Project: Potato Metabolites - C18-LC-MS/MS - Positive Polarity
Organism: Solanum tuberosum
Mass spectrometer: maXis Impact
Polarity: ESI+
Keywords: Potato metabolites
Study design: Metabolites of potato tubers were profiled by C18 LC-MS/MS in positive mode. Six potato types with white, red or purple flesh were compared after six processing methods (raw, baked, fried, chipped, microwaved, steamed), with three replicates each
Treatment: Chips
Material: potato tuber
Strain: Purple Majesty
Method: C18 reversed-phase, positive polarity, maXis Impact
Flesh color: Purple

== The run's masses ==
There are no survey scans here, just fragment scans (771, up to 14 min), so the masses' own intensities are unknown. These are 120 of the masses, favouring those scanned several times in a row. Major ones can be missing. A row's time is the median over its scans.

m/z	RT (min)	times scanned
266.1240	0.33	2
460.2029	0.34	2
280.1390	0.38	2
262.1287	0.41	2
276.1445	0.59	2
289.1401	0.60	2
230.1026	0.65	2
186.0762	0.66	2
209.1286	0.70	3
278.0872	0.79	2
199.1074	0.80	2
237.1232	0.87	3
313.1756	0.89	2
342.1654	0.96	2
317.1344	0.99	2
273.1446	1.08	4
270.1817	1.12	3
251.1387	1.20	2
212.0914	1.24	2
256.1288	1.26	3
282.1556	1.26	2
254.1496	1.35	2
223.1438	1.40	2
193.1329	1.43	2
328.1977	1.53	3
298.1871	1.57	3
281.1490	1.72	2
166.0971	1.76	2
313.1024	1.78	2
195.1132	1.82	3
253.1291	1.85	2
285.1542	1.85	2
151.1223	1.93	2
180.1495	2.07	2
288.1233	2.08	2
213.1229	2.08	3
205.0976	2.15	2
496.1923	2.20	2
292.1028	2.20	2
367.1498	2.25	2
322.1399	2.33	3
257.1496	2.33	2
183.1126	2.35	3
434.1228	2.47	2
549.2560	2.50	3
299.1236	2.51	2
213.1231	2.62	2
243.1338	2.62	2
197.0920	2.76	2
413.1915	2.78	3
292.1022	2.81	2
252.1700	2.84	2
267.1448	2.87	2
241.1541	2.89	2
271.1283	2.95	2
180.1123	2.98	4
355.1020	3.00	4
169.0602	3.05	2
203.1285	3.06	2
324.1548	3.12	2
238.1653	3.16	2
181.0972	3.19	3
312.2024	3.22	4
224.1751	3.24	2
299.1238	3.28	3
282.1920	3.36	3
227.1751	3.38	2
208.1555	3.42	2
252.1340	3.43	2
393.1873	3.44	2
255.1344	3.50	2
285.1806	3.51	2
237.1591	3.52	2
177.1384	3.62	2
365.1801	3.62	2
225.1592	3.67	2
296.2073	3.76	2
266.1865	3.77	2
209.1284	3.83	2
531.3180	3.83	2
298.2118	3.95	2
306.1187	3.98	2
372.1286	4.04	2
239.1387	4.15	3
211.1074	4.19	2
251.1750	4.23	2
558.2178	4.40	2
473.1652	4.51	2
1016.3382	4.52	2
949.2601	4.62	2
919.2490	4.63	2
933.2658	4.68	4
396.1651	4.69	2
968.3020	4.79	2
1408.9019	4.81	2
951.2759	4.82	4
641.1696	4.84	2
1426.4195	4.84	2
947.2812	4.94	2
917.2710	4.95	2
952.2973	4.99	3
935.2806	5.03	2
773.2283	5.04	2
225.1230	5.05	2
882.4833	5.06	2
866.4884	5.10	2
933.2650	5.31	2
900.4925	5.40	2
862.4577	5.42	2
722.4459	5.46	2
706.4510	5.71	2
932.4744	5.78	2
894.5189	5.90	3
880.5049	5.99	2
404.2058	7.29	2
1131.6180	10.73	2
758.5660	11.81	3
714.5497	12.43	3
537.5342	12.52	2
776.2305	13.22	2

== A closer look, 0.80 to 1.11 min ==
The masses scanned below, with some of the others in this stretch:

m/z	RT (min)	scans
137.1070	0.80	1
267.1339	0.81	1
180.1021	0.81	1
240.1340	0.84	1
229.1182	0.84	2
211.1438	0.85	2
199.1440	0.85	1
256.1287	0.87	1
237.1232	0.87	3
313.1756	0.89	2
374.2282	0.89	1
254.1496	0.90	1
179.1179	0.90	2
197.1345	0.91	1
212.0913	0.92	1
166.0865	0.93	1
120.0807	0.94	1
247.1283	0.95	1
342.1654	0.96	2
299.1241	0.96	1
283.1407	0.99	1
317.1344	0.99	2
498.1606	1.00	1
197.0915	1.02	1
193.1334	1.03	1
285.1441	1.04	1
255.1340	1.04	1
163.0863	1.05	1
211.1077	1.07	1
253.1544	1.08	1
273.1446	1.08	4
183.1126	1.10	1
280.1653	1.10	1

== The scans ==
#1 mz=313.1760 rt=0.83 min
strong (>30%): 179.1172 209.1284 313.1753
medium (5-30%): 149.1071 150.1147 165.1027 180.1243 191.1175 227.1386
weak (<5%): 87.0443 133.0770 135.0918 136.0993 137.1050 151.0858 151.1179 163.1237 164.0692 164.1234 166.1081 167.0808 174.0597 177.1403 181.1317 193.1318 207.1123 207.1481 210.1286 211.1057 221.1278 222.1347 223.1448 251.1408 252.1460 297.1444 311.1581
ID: Fragments with one fitting formula: 87.0443 C4H7O2+. Formula candidates: C15H25N2O5+ 0.42. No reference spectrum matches.

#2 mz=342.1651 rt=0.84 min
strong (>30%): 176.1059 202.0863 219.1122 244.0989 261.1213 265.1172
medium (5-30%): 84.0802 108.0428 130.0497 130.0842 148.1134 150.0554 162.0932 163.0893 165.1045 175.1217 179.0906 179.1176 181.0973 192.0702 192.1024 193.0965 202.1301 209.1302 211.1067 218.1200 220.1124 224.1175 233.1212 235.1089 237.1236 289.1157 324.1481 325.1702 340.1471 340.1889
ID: Fragments with one fitting formula: 130.0497 C5H8NO3+, 84.0802 C5H10N+. Formula candidates: C15H24N3O6+ 0.16. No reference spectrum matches.

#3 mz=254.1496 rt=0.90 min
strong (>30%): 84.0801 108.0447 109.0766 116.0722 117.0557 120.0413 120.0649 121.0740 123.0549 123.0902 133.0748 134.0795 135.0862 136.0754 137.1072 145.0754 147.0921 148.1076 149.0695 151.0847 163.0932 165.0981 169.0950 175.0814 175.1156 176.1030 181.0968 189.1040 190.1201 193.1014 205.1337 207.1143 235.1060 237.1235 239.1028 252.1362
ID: Composition C12H20N3O3+; not identified further. Another ion of the same compound would help confirm this. (p = 0.92).
Assigned peaks:
- 84.0801 C5H10N+ (loss of C7H10N2O3)
- 108.0447 C6H6NO+ (loss of C6H14N2O2)
- 109.0766 C6H9N2+ (loss of C6H11NO3)
- 120.0649 C4H10NO3+ (loss of C8H10N2)
- 123.0549 C6H7N2O+ (loss of C6H13NO2)
- 123.0902 C7H11N2+ (loss of C5H9NO3)
- 133.0748 C8H9N2+ (loss of C4H11NO3)
- 136.0754 C8H10NO+ (loss of C4H10N2O2)
- 137.1072 C8H13N2+ (loss of C4H7NO3)
- 145.0754 C9H9N2+
- 147.0921 C9H11N2+ (loss of C3H9NO3)
- 148.1076 C5H14N3O2+ (loss of C7H6O)
- 149.0695 C8H9N2O+ (loss of C4H11NO2)
- 176.1030 C6H14N3O3+ (loss of C6H6)
- 181.0968 C9H13N2O2+ (loss of C3H7NO)
- 237.1235 C12H17N2O3+ (loss of NH3)

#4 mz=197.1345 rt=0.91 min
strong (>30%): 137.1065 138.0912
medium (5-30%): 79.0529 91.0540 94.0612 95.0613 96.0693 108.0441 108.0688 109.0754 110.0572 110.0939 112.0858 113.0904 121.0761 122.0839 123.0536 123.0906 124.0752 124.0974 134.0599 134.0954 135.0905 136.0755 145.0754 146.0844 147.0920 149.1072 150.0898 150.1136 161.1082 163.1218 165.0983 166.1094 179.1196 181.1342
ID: No formula scored well. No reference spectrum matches.

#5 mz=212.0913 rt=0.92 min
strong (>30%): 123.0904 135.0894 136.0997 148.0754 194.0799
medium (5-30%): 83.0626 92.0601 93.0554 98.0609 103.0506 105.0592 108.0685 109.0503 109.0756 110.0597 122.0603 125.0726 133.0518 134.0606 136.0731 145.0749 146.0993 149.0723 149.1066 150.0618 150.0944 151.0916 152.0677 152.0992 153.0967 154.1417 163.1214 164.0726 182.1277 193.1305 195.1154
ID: Ion C10H14NO4+, likely [M+H]+ of C10H13NO4; structure open. Some main peaks are unassigned, so the spectrum may be mixed.

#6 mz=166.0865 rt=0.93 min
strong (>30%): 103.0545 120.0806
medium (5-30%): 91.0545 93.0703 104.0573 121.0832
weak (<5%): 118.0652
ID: C9H11NO2, seen as [M+H]+. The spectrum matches Phenylalanine, NC(Cc1ccccc1)C(=O)O (MSI level 2). Stereochemistry is not determined.
Assigned peaks:
- 91.0545 C7H7+ benzyl/tropylium
- 93.0703 C7H9+ (*Cc1ccccc1)
- 103.0545 C8H7+ (loss of CH5NO2)
- 120.0806 C8H10N+ phenylalanine immonium

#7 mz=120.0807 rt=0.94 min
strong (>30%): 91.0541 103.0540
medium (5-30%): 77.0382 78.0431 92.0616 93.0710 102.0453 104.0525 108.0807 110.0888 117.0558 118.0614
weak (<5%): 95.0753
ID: Composition C8H10N+; not identified further. (p = 1.00).
Assigned peaks:
- 77.0382 C6H5+ (loss of C2H5N)
- 91.0541 C7H7+ (loss of CH3N)
- 102.0453 C8H6+•
- 103.0540 C8H7+ (loss of NH3)

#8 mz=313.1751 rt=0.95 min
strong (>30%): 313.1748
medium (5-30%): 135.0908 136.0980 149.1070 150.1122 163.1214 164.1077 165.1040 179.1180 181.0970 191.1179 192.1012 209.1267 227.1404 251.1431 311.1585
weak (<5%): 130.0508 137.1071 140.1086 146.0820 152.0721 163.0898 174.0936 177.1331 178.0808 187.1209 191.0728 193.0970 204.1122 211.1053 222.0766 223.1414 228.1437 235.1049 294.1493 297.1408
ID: Fragments with one fitting formula: 164.1077 C10H14NO+, 137.1071 C8H13N2+. No formula scored well. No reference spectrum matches.

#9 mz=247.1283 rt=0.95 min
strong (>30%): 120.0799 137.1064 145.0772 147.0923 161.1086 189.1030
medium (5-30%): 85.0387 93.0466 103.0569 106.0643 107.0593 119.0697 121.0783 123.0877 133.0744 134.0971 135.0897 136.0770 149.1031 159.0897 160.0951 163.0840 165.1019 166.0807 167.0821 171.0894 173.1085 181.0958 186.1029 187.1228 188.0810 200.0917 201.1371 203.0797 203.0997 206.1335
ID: Ion formula probably C10H19N2O5+. This scan alone may not settle the call. (p = 0.74).
Candidates for C10H18N2O5 [M+H]+, with the chance of each:
- gamma-glutamylvaline, CC(C)C(NC(=O)CCC(N)C(=O)O)C(=O)O, p=0.24
- 2-amino-5-[[(1S)-1-carboxybutyl]amino]-5-oxopentanoic acid, CCCC(NC(=O)CCC(N)C(=O)O)C(=O)O, p=0.11
- other, p=0.65
Assigned peaks:
- 85.0387 C3H5N2O+ (loss of C7H14O4)
- 106.0643 C7H8N+
- 107.0593 C6H7N2+
- 119.0697 C5H11O3+ (loss of C5H8N2O2)
- 120.0799 C8H10N+
- 134.0971 C9H12N+
- 137.1064 C8H13N2+ (loss of C2H6O5)
- 147.0923 C9H11N2+
- 165.1019 C9H13N2O+
- 167.0821 C8H11N2O2+
- 181.0958 C9H13N2O2+
- 200.0917 C9H14NO4+ (loss of CH5NO)

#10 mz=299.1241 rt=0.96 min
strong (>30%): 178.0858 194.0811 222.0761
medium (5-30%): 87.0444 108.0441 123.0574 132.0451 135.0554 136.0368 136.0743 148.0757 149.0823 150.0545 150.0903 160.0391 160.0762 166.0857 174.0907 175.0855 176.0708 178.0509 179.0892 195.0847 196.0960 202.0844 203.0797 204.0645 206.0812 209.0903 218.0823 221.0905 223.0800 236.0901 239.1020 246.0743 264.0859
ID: Ion formula probably C13H19N2O6+. (p = 0.81).
Assigned peaks:
- 87.0444 C4H7O2+
- 108.0441 C6H6NO+ (loss of C7H13NO5)
- 132.0451 C8H6NO+ (loss of C5H13NO5)
- 135.0554 C7H7N2O+ (loss of C6H12O5)
- 136.0743 C8H10NO+ (loss of C5H9NO5)
- 148.0757 C9H10NO+ (loss of C4H9NO5)
- 150.0545 C8H8NO2+ (loss of C5H11NO4)
- 150.0903 C9H12NO+ (loss of C4H7NO5)
- 160.0391 C9H6NO2+
- 160.0762 C10H10NO+ (loss of C3H9NO5)
- 166.0857 C9H12NO2+ (loss of C4H7NO4)
- 174.0907 C11H12NO+ (loss of C2H7NO5)
- 175.0855 C10H11N2O+ (loss of C3H8O5)
- 176.0708 C10H10NO2+ (loss of C3H9NO4)
- 178.0509 C9H8NO3+ (loss of C4H11NO3)
- 178.0858 C10H12NO2+ (loss of C3H7NO4)
- 194.0811 C10H12NO3+ (loss of C3H7NO3)
- 196.0960 C10H14NO3+ (loss of C3H5NO3)
- 202.0844 C12H12NO2+
- 203.0797 C11H11N2O2+
- 204.0645 C11H10NO3+
- 206.0812 C11H12NO3+ (loss of C2H7NO3)
- 209.0903 C10H13N2O3+ (loss of C3H6O3)
- 218.0823 C12H12NO3+
- 221.0905 C11H13N2O3+ (loss of C2H6O3)
- 222.0761 C11H12NO4+ (loss of C2H7NO2)
- 236.0901 C12H14NO4+ (loss of CH5NO2)
- 239.1020 C11H15N2O4+ (loss of C2H4O2)
- 246.0743 C13H12NO4+ (loss of 2 H2O + NH3)
- 264.0859 C13H14NO5+ (loss of H2O + NH3)

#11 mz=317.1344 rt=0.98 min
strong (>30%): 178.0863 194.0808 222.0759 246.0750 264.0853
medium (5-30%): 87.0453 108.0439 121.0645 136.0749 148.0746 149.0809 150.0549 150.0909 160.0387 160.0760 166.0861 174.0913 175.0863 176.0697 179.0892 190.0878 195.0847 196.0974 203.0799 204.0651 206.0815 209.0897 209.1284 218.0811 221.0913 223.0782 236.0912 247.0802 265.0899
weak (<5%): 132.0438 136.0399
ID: Ion formula probably C13H21N2O7+. (p = 0.61).
Assigned peaks:
- 108.0439 C6H6NO+
- 121.0645 C8H9O+ (loss of C5H12N2O6)
- 132.0438 C8H6NO+
- 136.0399 C7H6NO2+ (loss of C6H15NO5)
- 136.0749 C8H10NO+ (loss of C5H11NO6)
- 148.0746 C9H10NO+ (loss of C4H11NO6)
- 149.0809 C6H13O4+ (loss of C7H8N2O3)
- 150.0549 C8H8NO2+ (loss of C5H13NO5)
- 150.0909 C9H12NO+ (loss of C4H9NO6)
- 160.0387 C9H6NO2+
- 160.0760 C10H10NO+
- 166.0861 C9H12NO2+ (loss of C4H9NO5)
- 174.0913 C11H12NO+
- 175.0863 C10H11N2O+
- 176.0697 C10H10NO2+
- 178.0863 C10H12NO2+ (loss of C3H9NO5)
- 194.0808 C10H12NO3+ (loss of C3H9NO4)
- 196.0974 C10H14NO3+ (loss of C3H7NO4)
- 203.0799 C11H11N2O2+
- 204.0651 C11H10NO3+
- 206.0815 C11H12NO3+
- 209.1284 C11H17N2O2+ (loss of C2H4O5)
- 218.0811 C12H12NO3+
- 221.0913 C11H13N2O3+
- 222.0759 C11H12NO4+
- 236.0912 C12H14NO4+
- 246.0750 C13H12NO4+
- 264.0853 C13H14NO5+ (loss of 2 H2O + NH3)

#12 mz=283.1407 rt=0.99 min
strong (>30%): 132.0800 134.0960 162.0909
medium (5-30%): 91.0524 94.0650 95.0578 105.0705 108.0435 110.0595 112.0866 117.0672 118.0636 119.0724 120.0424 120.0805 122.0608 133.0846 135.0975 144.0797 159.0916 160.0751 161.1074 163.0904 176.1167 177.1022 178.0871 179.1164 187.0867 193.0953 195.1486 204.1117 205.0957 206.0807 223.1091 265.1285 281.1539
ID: Ion C12H19N4O4+, likely [M+H]+ of C12H18N4O4; structure open. (p = 0.92).
Assigned peaks:
- 94.0650 C6H8N+ (loss of C6H11N3O4)
- 105.0705 C8H9+ (loss of C4H10N4O4)
- 108.0435 C6H6NO+ (loss of C6H13N3O3)
- 110.0595 C6H8NO+ (loss of C6H11N3O3)
- 112.0866 C5H10N3+ (loss of C7H9NO4)
- 119.0724 C8H9N+•
- 120.0805 C8H10N+ (loss of C4H9N3O4)
- 122.0608 C7H8NO+ (loss of C5H11N3O3)
- 132.0800 C9H10N+ (loss of C3H9N3O4)
- 134.0960 C9H12N+ (loss of C3H7N3O4)
- 144.0797 C10H10N+ (loss of C2H9N3O4)
- 159.0916 C10H11N2+ (loss of C2H8N2O4)
- 160.0751 C10H10NO+ (loss of C2H9N3O3)
- 161.1074 C10H13N2+ (loss of C2H6N2O4)
- 162.0909 C10H12NO+ (loss of C2H7N3O3)
- 176.1167 C10H14N3+ (loss of C2H5NO4)
- 177.1022 C10H13N2O+ (loss of C2H6N2O3)
- 178.0871 C10H12NO2+ (loss of C2H7N3O2)
- 179.1164 C10H15N2O+ (loss of C2H4N2O3)
- 187.0867 C11H11N2O+
- 193.0953 C10H13N2O2+ (loss of C2H6N2O2)
- 195.1486 C11H19N2O+ (loss of CN2O3)
- 204.1117 C11H14N3O+ (loss of CH5NO3)
- 205.0957 C11H13N2O2+ (loss of CH6N2O2)
- 206.0807 C11H12NO3+ (loss of CH7N3O)
- 265.1285 C12H17N4O3+ (loss of H2O)

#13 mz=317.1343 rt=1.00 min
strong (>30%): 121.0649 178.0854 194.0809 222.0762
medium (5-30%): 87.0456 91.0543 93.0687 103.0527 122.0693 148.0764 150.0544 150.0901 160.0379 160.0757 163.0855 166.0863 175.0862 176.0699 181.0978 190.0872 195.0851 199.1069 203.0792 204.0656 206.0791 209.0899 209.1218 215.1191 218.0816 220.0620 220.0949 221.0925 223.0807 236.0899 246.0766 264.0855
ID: Ion formula probably C13H21N2O7+. (p = 0.61).
Assigned peaks:
- 91.0543 C7H7+
- 93.0687 C7H9+
- 121.0649 C8H9O+ (loss of C5H12N2O6)
- 148.0764 C9H10NO+ (loss of C4H11NO6)
- 150.0544 C8H8NO2+ (loss of C5H13NO5)
- 150.0901 C9H12NO+ (loss of C4H9NO6)
- 160.0379 C9H6NO2+
- 160.0757 C10H10NO+
- 163.0855 C9H11N2O+ (loss of C4H10O6)
- 166.0863 C9H12NO2+ (loss of C4H9NO5)
- 175.0862 C10H11N2O+
- 176.0699 C10H10NO2+
- 178.0854 C10H12NO2+ (loss of C3H9NO5)
- 181.0978 C9H13N2O2+ (loss of C4H8O5)
- 190.0872 C11H12NO2+
- 194.0809 C10H12NO3+ (loss of C3H9NO4)
- 199.1069 C9H15N2O3+ (loss of C4H6O4)
- 204.0656 C11H10NO3+
- 218.0816 C12H12NO3+
- 220.0949 C12H14NO3+
- 221.0925 C11H13N2O3+
- 222.0762 C11H12NO4+
- 236.0899 C12H14NO4+
- 246.0766 C13H12NO4+
- 264.0855 C13H14NO5+ (loss of 2 H2O + NH3)

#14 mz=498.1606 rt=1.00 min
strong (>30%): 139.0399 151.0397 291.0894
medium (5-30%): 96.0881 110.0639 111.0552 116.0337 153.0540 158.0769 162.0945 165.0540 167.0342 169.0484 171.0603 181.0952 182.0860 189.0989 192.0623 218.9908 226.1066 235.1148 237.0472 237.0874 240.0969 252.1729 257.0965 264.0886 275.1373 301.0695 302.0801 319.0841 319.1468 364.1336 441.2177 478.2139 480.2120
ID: Ion C22H28NO12+, likely [M+NH4]+ of C22H24O12; structure open. (p = 0.92).
Assigned peaks:
- 139.0399 C7H7O3+
- 151.0397 C8H7O3+
- 153.0540 C8H9O3+
- 165.0540 C9H9O3+
- 167.0342 C8H7O4+
- 169.0484 C8H9O4+
- 226.1066 C11H16NO4+
- 240.0969 C12H16O5+•
- 252.1729 C18H22N+
- 257.0965 C19H13O+
- 291.0894 C8H19O11+
- 301.0695 C16H13O6+ (loss of C6H15NO6)
- 302.0801 C19H12NO3+
- 364.1336 C15H24O10+•

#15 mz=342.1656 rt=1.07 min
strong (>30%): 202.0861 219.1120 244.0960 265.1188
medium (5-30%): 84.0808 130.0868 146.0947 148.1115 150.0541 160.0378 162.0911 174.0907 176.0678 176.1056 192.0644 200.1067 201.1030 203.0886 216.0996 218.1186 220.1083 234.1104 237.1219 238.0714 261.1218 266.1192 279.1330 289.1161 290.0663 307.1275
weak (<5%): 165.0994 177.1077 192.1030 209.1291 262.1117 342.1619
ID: Ion formula probably C15H24N3O6+. (p = 0.61).
Assigned peaks:
- 84.0808 C5H10N+
- 130.0868 C6H12NO2+
- 148.1115 C10H14N+ (loss of C5H10N2O6)
- 150.0541 C8H8NO2+ (loss of C7H16N2O4)
- 160.0378 C9H6NO2+
- 162.0911 C10H12NO+ (loss of C5H12N2O5)
- 174.0907 C11H12NO+ (loss of C4H12N2O5)
- 176.1056 C11H14NO+ (loss of C4H10N2O5)
- 192.0644 C10H10NO3+ (loss of C5H14N2O3)
- 200.1067 C13H14NO+
- 201.1030 C12H13N2O+
- 202.0861 C12H12NO2+
- 209.1291 C11H17N2O2+ (loss of C4H7NO4)
- 218.1186 C13H16NO2+ (loss of C2H8N2O4)
- 219.1120 C12H15N2O2+ (loss of C3H9NO4)
- 220.1083 C11H14N3O2+ (loss of C4H10O4)
- 234.1104 C13H16NO3+ (loss of C2H8N2O3)
- 237.1219 C12H17N2O3+ (loss of C3H7NO3)
- 238.0714 C11H12NO5+ (loss of C4H12N2O)
- 244.0960 C14H14NO3+
- 261.1218 C14H17N2O3+
- 265.1188 C13H17N2O4+ (loss of C2H7NO2)
- 279.1330 C14H19N2O4+ (loss of CH5NO2)
- 289.1161 C15H17N2O4+ (loss of 2 H2O + NH3)
- 307.1275 C15H19N2O5+ (loss of H2O + NH3)
- 342.1619 precursor

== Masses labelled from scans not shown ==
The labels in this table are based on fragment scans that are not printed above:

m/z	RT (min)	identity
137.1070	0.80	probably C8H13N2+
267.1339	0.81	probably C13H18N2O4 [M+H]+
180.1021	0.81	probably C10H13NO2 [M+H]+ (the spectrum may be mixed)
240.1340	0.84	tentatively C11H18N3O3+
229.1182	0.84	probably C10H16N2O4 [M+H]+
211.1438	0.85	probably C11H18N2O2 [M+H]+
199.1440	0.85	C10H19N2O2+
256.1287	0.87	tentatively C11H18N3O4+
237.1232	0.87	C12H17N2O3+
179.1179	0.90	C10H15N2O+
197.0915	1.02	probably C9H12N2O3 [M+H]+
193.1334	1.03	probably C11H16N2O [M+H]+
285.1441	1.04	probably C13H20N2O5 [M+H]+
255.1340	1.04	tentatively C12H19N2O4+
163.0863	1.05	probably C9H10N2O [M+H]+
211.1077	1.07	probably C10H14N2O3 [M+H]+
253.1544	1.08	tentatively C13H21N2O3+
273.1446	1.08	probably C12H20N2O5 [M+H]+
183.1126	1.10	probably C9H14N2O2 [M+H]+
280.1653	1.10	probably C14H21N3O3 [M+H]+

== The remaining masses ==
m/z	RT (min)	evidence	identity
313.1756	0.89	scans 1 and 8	not assigned
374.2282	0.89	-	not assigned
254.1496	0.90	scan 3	probably C12H20N3O3+
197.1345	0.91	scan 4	not assigned
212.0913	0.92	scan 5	probably C10H13NO4 [M+H]+ (the spectrum may be mixed)
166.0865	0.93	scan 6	putatively Phenylalanine, C9H11NO2 [M+H]+
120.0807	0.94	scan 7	C8H10N+
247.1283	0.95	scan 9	tentatively C10H19N2O5+
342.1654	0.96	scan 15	tentatively C15H24N3O6+
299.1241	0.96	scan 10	tentatively C13H19N2O6+
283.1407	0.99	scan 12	probably C12H18N4O4 [M+H]+
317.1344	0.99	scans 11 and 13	tentatively C13H21N2O7+
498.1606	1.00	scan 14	probably C22H24O12 [M+NH4]+